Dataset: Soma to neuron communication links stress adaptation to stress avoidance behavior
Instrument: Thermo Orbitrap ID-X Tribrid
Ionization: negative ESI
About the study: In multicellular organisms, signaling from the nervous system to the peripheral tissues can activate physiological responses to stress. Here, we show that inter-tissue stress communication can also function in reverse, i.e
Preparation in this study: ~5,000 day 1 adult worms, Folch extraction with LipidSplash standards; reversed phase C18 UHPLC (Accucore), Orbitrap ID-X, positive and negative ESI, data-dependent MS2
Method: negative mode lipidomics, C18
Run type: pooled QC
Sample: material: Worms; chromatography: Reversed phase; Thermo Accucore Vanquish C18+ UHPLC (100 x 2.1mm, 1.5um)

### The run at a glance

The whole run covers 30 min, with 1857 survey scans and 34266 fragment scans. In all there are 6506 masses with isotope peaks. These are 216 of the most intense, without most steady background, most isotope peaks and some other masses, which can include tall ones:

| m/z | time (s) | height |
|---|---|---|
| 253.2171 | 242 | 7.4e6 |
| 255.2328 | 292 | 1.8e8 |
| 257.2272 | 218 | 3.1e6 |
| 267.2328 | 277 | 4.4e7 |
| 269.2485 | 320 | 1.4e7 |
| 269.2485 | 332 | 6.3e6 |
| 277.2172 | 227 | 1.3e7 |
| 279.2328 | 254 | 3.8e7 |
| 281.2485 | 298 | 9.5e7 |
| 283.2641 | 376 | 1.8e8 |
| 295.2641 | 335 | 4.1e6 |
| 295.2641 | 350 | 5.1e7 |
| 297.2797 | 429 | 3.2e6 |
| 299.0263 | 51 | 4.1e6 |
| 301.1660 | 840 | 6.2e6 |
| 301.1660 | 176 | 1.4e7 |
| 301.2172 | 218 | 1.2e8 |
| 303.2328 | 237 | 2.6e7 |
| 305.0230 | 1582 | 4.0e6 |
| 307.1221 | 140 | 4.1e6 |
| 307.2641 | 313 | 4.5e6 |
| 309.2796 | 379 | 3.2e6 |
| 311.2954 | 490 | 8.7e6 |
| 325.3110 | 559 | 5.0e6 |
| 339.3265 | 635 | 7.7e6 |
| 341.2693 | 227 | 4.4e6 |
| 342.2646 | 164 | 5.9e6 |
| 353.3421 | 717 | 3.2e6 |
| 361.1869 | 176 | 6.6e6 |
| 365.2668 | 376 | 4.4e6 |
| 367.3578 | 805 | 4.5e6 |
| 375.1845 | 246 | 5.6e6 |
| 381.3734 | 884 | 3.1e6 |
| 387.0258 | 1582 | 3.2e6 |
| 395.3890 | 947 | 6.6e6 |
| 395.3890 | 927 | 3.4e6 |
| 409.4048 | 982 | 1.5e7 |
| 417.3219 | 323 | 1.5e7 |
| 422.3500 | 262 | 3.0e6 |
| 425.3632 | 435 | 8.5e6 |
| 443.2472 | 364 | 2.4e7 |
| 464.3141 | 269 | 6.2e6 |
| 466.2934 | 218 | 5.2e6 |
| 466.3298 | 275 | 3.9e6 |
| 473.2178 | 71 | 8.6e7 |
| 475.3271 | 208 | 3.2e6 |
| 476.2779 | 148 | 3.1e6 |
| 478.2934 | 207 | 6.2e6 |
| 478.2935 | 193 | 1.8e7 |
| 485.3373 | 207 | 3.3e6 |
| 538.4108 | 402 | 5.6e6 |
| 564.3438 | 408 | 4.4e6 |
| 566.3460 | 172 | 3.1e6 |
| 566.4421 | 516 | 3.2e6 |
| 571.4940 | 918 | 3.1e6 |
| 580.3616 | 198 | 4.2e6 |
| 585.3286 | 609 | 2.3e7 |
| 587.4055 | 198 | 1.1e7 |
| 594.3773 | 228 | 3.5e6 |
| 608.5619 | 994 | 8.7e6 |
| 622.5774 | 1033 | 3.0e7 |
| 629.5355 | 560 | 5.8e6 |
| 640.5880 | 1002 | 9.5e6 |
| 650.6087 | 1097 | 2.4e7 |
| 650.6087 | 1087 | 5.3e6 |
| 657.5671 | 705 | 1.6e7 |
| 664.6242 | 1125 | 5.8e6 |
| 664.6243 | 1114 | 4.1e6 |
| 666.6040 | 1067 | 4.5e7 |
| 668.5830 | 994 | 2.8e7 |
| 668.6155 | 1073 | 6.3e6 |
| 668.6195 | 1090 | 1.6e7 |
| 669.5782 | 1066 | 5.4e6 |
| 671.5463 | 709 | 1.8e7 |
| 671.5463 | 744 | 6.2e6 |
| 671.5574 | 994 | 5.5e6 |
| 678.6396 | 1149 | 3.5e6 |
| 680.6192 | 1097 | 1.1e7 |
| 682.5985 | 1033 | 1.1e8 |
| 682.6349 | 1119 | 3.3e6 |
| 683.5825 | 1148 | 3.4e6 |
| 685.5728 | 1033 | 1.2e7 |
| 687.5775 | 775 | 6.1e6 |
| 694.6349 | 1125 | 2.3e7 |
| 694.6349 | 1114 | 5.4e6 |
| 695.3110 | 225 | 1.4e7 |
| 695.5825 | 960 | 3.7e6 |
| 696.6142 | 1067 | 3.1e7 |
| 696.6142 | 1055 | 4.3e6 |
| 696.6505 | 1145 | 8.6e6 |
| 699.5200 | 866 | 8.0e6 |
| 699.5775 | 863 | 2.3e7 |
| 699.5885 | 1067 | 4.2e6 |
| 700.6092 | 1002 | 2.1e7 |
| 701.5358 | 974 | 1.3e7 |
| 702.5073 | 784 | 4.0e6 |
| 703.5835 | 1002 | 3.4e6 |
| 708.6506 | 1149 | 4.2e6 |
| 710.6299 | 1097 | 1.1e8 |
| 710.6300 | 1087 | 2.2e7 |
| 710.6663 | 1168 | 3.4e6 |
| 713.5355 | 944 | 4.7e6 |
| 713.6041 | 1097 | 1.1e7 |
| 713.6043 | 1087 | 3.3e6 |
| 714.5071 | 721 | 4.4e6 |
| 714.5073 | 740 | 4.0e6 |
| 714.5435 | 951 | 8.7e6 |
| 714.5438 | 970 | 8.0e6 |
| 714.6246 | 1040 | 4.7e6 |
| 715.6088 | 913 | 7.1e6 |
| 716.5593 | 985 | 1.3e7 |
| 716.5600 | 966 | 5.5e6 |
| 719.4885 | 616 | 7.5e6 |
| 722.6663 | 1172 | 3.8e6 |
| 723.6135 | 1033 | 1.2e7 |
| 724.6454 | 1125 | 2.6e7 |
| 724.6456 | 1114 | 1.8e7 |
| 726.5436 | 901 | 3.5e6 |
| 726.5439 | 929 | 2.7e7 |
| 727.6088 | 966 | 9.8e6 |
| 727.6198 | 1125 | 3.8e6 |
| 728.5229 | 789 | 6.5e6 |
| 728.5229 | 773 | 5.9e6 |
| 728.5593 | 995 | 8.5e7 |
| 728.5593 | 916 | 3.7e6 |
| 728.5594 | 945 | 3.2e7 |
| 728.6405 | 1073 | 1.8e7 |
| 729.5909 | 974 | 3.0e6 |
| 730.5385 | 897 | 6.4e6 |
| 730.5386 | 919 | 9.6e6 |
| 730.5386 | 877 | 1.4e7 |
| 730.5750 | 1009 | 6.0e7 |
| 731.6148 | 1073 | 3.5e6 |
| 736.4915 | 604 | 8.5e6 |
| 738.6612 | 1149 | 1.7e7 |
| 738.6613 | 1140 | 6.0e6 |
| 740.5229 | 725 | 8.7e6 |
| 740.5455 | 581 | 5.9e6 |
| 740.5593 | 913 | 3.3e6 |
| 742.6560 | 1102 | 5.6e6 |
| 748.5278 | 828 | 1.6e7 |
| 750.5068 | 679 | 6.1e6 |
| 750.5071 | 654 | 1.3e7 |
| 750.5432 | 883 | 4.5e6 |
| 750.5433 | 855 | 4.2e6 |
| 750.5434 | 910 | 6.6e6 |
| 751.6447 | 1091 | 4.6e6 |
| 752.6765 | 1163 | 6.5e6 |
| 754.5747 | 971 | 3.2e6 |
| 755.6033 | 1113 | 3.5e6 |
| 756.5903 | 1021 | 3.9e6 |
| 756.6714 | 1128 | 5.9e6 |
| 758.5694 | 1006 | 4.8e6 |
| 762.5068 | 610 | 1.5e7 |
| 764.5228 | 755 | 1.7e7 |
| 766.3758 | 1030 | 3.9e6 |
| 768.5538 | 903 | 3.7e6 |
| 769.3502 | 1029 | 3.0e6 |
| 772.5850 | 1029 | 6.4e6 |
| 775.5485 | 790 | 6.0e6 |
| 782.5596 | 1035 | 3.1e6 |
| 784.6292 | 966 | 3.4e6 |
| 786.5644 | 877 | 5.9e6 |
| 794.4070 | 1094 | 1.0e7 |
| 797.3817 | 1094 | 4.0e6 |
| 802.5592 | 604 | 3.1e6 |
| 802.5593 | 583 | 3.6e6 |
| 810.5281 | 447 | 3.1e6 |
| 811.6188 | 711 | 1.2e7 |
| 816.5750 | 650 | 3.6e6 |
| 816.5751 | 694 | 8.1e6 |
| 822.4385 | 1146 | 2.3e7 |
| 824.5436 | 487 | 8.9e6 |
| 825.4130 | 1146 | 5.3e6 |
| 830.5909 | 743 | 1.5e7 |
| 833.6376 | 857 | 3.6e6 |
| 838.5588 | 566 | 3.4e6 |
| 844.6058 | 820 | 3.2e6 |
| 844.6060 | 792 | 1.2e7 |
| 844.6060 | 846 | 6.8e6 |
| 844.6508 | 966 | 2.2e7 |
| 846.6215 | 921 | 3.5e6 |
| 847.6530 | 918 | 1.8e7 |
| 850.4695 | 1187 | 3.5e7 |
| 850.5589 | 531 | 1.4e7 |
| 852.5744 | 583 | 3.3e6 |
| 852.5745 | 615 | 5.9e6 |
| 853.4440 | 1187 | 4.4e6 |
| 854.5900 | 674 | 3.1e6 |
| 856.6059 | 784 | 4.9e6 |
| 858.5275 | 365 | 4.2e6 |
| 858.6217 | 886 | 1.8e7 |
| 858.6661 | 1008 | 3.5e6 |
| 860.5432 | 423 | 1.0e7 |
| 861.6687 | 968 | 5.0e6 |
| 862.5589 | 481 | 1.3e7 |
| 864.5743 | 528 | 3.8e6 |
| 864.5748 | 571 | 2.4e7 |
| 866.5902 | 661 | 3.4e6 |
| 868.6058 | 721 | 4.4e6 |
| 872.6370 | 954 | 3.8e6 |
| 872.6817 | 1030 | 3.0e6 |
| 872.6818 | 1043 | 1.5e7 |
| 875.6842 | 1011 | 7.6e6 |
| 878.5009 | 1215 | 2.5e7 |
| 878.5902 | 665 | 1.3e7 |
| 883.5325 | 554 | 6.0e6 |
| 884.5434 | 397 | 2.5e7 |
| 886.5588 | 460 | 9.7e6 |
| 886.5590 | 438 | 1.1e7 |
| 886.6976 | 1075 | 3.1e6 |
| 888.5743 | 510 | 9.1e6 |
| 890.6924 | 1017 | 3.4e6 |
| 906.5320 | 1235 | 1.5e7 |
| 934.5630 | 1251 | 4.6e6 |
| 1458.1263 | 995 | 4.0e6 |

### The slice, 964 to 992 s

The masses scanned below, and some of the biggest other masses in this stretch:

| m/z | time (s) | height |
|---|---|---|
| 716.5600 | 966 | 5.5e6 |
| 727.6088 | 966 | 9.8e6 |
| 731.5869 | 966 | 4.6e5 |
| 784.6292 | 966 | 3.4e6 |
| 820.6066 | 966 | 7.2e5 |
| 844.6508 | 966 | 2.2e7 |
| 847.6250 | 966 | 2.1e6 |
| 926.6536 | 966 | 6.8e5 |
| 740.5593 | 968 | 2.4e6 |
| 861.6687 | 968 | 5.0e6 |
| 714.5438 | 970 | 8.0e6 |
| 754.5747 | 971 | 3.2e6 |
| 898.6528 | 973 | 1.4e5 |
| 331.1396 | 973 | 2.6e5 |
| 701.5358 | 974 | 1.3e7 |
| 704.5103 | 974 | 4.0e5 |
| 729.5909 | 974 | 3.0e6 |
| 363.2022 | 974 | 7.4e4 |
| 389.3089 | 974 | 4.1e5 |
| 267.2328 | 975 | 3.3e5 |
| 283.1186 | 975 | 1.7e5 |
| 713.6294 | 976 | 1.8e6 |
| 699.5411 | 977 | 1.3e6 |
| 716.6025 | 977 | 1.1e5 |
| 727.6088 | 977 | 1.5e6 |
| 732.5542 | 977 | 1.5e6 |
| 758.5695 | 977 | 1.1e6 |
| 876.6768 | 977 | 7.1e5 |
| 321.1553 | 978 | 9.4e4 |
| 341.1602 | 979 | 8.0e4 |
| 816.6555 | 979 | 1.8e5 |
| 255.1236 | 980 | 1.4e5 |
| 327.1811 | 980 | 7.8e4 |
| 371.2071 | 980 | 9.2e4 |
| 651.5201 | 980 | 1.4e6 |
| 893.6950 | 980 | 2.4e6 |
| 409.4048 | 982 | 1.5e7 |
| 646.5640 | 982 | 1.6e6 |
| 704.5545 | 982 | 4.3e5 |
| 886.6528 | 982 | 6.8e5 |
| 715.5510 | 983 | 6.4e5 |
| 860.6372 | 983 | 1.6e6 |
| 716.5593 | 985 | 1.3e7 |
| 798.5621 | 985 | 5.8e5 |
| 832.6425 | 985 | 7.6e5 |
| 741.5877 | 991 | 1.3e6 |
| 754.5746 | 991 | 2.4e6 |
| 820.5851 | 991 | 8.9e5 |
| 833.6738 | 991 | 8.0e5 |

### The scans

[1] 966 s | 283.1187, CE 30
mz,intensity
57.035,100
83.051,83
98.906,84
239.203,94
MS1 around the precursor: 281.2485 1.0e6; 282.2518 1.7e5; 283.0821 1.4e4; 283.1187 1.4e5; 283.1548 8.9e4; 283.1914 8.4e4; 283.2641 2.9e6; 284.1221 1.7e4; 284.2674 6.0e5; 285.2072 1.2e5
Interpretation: Composition C14H19O6-; not identified further. This scan alone may not settle the call. The spectrum may be mixed.
Assigned peaks:
83.051 C5H7O-
57.035 C3H5O-

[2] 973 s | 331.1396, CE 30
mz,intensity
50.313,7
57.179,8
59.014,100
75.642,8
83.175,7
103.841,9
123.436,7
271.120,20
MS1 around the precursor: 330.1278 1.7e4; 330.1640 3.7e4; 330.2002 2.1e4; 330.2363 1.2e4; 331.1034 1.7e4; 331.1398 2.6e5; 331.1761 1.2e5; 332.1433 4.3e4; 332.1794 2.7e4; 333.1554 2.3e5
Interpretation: Composition C15H23O8-; not identified further.
Assigned peaks:
271.120 C13H19O6- (loss of C2H4O2)
59.014 C2H3O2-

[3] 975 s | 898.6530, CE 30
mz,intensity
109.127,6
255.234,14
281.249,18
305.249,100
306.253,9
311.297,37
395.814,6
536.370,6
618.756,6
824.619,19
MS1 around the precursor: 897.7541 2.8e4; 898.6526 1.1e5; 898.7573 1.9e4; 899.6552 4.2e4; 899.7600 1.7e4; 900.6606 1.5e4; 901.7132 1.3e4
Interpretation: phosphatidylcholine; PC 20:0_20:3; C48H90NO8P; [M+CH3COO]-.
Assigned peaks:
824.619 C47H87NO8P- (loss of C3H6O2)
305.249 C20H33O2-
281.249 C18H33O2-
255.234 C16H31O2-

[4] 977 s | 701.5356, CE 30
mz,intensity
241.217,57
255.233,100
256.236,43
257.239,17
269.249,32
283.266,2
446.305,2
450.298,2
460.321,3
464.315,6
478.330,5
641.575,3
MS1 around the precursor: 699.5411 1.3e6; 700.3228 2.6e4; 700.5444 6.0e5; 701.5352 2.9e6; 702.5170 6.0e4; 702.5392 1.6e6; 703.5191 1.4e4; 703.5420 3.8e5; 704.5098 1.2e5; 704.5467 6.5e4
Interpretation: Ion formula probably C43H73O7-. This scan alone may not settle the call.
Assigned peaks:
269.249 C17H33O2-
255.233 C16H31O2-
241.217 C15H29O2-

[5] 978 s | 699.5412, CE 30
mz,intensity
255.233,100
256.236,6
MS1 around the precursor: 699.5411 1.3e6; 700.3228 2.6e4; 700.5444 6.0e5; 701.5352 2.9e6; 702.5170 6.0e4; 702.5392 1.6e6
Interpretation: Ion formula probably C40H75O9-. This scan alone may not settle the call.
Assigned peaks:
255.233 C16H31O2-

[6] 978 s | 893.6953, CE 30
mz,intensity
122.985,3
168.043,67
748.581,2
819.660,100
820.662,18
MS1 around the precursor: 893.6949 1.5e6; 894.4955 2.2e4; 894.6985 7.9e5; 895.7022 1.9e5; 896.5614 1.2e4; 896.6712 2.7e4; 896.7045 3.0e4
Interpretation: Tentatively the lipid SM 41:0;O4 (C46H95N2O8P, [M+CH3COO]-).
Assigned peaks:
819.660 C45H92N2O8P- (loss of C3H6O2)
168.043 C4H11NO4P-

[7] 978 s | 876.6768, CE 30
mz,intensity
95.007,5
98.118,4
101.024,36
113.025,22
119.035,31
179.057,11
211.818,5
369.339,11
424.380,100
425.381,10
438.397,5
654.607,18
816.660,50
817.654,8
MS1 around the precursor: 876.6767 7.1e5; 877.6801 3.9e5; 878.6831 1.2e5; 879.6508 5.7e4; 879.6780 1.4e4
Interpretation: Ion C48H94NO12-, likely [M+CH3COO]- of C46H91NO10; structure open.
Assigned peaks:
424.380 C26H50NO3-
369.339 C26H43N-•
179.057 C6H11O6-
119.035 C4H7O4-
113.025 C5H5O3-
101.024 C4H5O3-

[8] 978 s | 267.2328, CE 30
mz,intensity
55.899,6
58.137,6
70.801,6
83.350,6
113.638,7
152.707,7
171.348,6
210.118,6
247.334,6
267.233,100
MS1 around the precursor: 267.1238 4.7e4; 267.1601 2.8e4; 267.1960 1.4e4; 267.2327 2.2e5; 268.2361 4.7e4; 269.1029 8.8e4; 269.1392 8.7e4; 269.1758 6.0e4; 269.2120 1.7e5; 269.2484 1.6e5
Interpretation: Composition C17H31O2-; not identified further. May be an in-source fragment.

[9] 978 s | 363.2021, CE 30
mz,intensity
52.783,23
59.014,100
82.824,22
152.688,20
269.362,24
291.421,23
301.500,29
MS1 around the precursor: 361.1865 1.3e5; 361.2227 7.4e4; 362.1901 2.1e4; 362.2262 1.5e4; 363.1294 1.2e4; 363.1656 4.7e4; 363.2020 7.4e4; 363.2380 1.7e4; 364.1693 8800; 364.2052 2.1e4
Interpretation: Ion formula probably C17H31O8-. This scan alone may not settle the call. Much of the strong signal is not assigned to this ion. The spectrum may be mixed.

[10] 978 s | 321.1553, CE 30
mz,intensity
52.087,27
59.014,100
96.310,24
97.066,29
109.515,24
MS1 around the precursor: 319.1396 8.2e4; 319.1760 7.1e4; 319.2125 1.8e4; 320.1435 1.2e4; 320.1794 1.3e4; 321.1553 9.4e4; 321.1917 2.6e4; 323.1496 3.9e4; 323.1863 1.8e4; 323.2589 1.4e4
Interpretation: Composition C14H25O8-; not identified further. This scan alone may not settle the call.
Assigned peaks:
97.066 C6H9O-
59.014 C2H3O2-

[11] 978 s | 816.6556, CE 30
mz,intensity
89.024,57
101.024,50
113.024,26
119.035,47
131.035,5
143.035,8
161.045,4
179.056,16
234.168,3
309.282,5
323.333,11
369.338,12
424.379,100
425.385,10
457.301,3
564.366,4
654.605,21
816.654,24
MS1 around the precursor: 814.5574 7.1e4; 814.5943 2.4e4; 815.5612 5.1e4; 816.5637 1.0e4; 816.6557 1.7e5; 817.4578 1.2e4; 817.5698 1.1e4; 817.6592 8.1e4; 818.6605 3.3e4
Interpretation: Elutes with scan 7, and together they fit one molecule, C46H91NO10, as [M+CH3COO]- there and [M-H]- here. Lipid HexCer 40:0;O4 (C46H91NO10, [M-H]-); chains and positions are not fixed.
Assigned peaks:
816.654 C46H90NO10- precursor
654.605 C40H80NO5-
424.379 C26H50NO3-
369.338 C23H45O3-
323.333 C22H43O-
179.056 C6H11O6-
143.035 C6H7O4-
131.035 C5H7O4-
119.035 C4H7O4-
113.024 C5H5O3-
101.024 C4H5O3-
89.024 C3H5O3-

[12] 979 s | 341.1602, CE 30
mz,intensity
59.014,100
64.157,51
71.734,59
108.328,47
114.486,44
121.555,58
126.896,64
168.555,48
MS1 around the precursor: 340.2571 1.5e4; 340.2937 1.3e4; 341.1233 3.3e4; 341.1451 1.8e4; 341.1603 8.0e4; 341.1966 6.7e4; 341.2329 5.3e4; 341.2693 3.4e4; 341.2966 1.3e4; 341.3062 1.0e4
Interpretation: Ion formula probably C17H25O7-. This scan alone may not settle the call. Much of the strong signal is not assigned to this ion. The spectrum may be mixed.

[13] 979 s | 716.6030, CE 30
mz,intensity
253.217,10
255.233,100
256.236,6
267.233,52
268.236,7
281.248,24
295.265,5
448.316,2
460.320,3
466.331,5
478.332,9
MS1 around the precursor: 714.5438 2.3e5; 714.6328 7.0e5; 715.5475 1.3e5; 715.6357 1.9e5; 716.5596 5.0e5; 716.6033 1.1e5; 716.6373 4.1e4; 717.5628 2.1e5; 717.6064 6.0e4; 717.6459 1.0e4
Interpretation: Candidate ion formulas, none certain: C41H82NO8-, score 0.91. If right, neutral C39H79NO6, [M+CH3COO]-. Under C41H82NO8-: assigned product ions: 295.265 C19H35O2-, 281.248 C18H33O2-, 267.233 C17H31O2-, 255.233 C16H31O2-, 253.217 C16H29O2-. The spectrum may be mixed.

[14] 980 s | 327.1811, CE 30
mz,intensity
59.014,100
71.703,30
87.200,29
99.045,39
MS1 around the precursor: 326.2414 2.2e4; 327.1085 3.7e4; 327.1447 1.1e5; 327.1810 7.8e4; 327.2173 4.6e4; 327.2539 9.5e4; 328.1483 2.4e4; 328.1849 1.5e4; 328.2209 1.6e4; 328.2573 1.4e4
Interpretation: Composition C17H27O6-; not identified further. Another ion of the same compound would help confirm this. The spectrum may be mixed.
Assigned peaks:
99.045 C5H7O2-
59.014 C2H3O2-

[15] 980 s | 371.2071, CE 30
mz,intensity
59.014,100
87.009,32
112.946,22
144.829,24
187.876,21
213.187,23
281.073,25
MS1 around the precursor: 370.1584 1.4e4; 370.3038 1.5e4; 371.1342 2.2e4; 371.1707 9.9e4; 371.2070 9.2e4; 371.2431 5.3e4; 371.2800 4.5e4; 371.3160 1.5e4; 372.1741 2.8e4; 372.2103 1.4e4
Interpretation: Ion formula probably C19H31O7-. The spectrum may be mixed.
Assigned peaks:
87.009 C3H3O3-
59.014 C2H3O2-

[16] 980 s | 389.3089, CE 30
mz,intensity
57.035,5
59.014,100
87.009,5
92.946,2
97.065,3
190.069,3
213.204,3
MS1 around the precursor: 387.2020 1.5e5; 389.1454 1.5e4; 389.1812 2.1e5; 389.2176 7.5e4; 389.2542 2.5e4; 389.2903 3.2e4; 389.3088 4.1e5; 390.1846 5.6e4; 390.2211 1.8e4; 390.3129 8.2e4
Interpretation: Candidate ion formulas, none certain: C22H45O3S-, score 0.65. If right, neutral C22H46O3S, [M-H]-. Under C22H45O3S-: fragments: 87.009 C3H3O3-, 59.014 C2H3O2-, 57.035 C3H5O-.

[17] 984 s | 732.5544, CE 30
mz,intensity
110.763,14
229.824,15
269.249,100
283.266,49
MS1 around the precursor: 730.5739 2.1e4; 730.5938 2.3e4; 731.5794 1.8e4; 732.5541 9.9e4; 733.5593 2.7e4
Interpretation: Ion C40H79NO8P-, likely [M-H]- of C40H80NO8P; structure open.
Assigned peaks:
269.249 C17H33O2-

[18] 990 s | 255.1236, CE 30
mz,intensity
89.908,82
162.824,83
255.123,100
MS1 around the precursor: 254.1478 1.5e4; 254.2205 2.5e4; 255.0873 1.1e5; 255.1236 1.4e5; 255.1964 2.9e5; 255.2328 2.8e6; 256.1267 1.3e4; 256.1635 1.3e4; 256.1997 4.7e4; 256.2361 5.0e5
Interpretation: Ion formula probably C13H19O5-. This scan alone may not settle the call. The spectrum may be mixed.

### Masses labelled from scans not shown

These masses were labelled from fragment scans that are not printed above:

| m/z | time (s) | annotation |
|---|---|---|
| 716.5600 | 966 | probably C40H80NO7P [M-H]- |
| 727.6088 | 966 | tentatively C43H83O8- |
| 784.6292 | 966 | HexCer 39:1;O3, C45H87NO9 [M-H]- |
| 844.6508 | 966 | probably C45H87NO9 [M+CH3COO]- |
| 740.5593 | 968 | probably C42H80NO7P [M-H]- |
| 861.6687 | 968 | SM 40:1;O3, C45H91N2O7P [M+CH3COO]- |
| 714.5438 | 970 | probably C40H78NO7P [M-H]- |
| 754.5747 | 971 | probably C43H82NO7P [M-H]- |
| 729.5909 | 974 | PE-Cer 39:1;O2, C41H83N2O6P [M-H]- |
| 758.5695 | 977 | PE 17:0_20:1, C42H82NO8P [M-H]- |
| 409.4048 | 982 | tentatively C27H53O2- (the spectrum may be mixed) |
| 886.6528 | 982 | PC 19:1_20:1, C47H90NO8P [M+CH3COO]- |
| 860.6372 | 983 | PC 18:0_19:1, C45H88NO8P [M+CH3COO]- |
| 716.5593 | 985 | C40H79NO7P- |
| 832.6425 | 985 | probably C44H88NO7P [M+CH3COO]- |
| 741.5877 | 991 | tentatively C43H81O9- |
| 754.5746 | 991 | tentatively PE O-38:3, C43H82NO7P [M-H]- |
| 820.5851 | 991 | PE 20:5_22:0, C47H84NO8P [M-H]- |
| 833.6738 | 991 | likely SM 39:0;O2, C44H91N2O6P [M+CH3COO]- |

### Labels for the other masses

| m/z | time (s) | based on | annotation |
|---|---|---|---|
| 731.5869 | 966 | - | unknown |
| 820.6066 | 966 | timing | probably [M+Cl]- of the molecule that gives 784.6292 (HexCer 39:1;O3) |
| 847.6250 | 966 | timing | probably [M+NO3]- of the molecule that gives 784.6292 (HexCer 39:1;O3) |
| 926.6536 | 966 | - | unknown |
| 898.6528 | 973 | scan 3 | PC 20:0_20:3, C48H90NO8P [M+CH3COO]- |
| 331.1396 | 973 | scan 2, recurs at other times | C15H23O8- (perhaps background, or a peak's tail) |
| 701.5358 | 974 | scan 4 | tentatively C43H73O7- |
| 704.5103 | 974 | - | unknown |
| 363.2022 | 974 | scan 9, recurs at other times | tentatively C17H31O8- (the spectrum may be mixed) (perhaps background, or a peak's tail) |
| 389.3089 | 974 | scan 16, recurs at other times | unknown (perhaps background, or a peak's tail) |
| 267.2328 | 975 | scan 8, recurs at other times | probably C17H31O2- (perhaps background, or a peak's tail) |
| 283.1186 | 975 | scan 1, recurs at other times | probably C14H19O6- (the spectrum may be mixed) (perhaps background, or a peak's tail) |
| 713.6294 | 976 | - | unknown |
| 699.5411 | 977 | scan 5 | tentatively C40H75O9- |
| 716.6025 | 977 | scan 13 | unknown |
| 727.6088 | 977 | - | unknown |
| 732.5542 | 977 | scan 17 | probably C40H80NO8P [M-H]- |
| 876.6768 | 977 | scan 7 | probably C46H91NO10 [M+CH3COO]- |
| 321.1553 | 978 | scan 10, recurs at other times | probably C14H25O8- (perhaps background, or a peak's tail) |
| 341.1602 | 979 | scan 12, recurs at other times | tentatively C17H25O7- (the spectrum may be mixed) (perhaps background, or a peak's tail) |
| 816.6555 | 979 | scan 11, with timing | probably [M-H]- of the molecule that gives 876.6768 (C46H91NO10) |
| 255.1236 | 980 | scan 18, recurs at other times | tentatively C13H19O5- (the spectrum may be mixed) (perhaps background, or a peak's tail) |
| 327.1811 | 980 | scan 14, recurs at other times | probably C17H27O6- (the spectrum may be mixed) (perhaps background, or a peak's tail) |
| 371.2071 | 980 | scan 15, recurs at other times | tentatively C19H31O7- (the spectrum may be mixed) (perhaps background, or a peak's tail) |
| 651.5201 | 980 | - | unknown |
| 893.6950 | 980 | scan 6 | tentatively SM 41:0;O4, C46H95N2O8P [M+CH3COO]- |
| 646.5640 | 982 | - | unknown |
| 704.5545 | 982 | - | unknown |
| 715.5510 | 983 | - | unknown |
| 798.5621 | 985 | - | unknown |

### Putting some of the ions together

- At 966 s, 3 masses probably come from one molecule, HexCer 39:1;O3 (C45H87NO9): 784.6292 [M-H]-, 820.6066 [M+Cl]- and 847.6250 [M+NO3]-.
- At 977 s, 2 masses probably come from one molecule, C46H91NO10: 876.6768 [M+CH3COO]- and 816.6555 [M-H]-.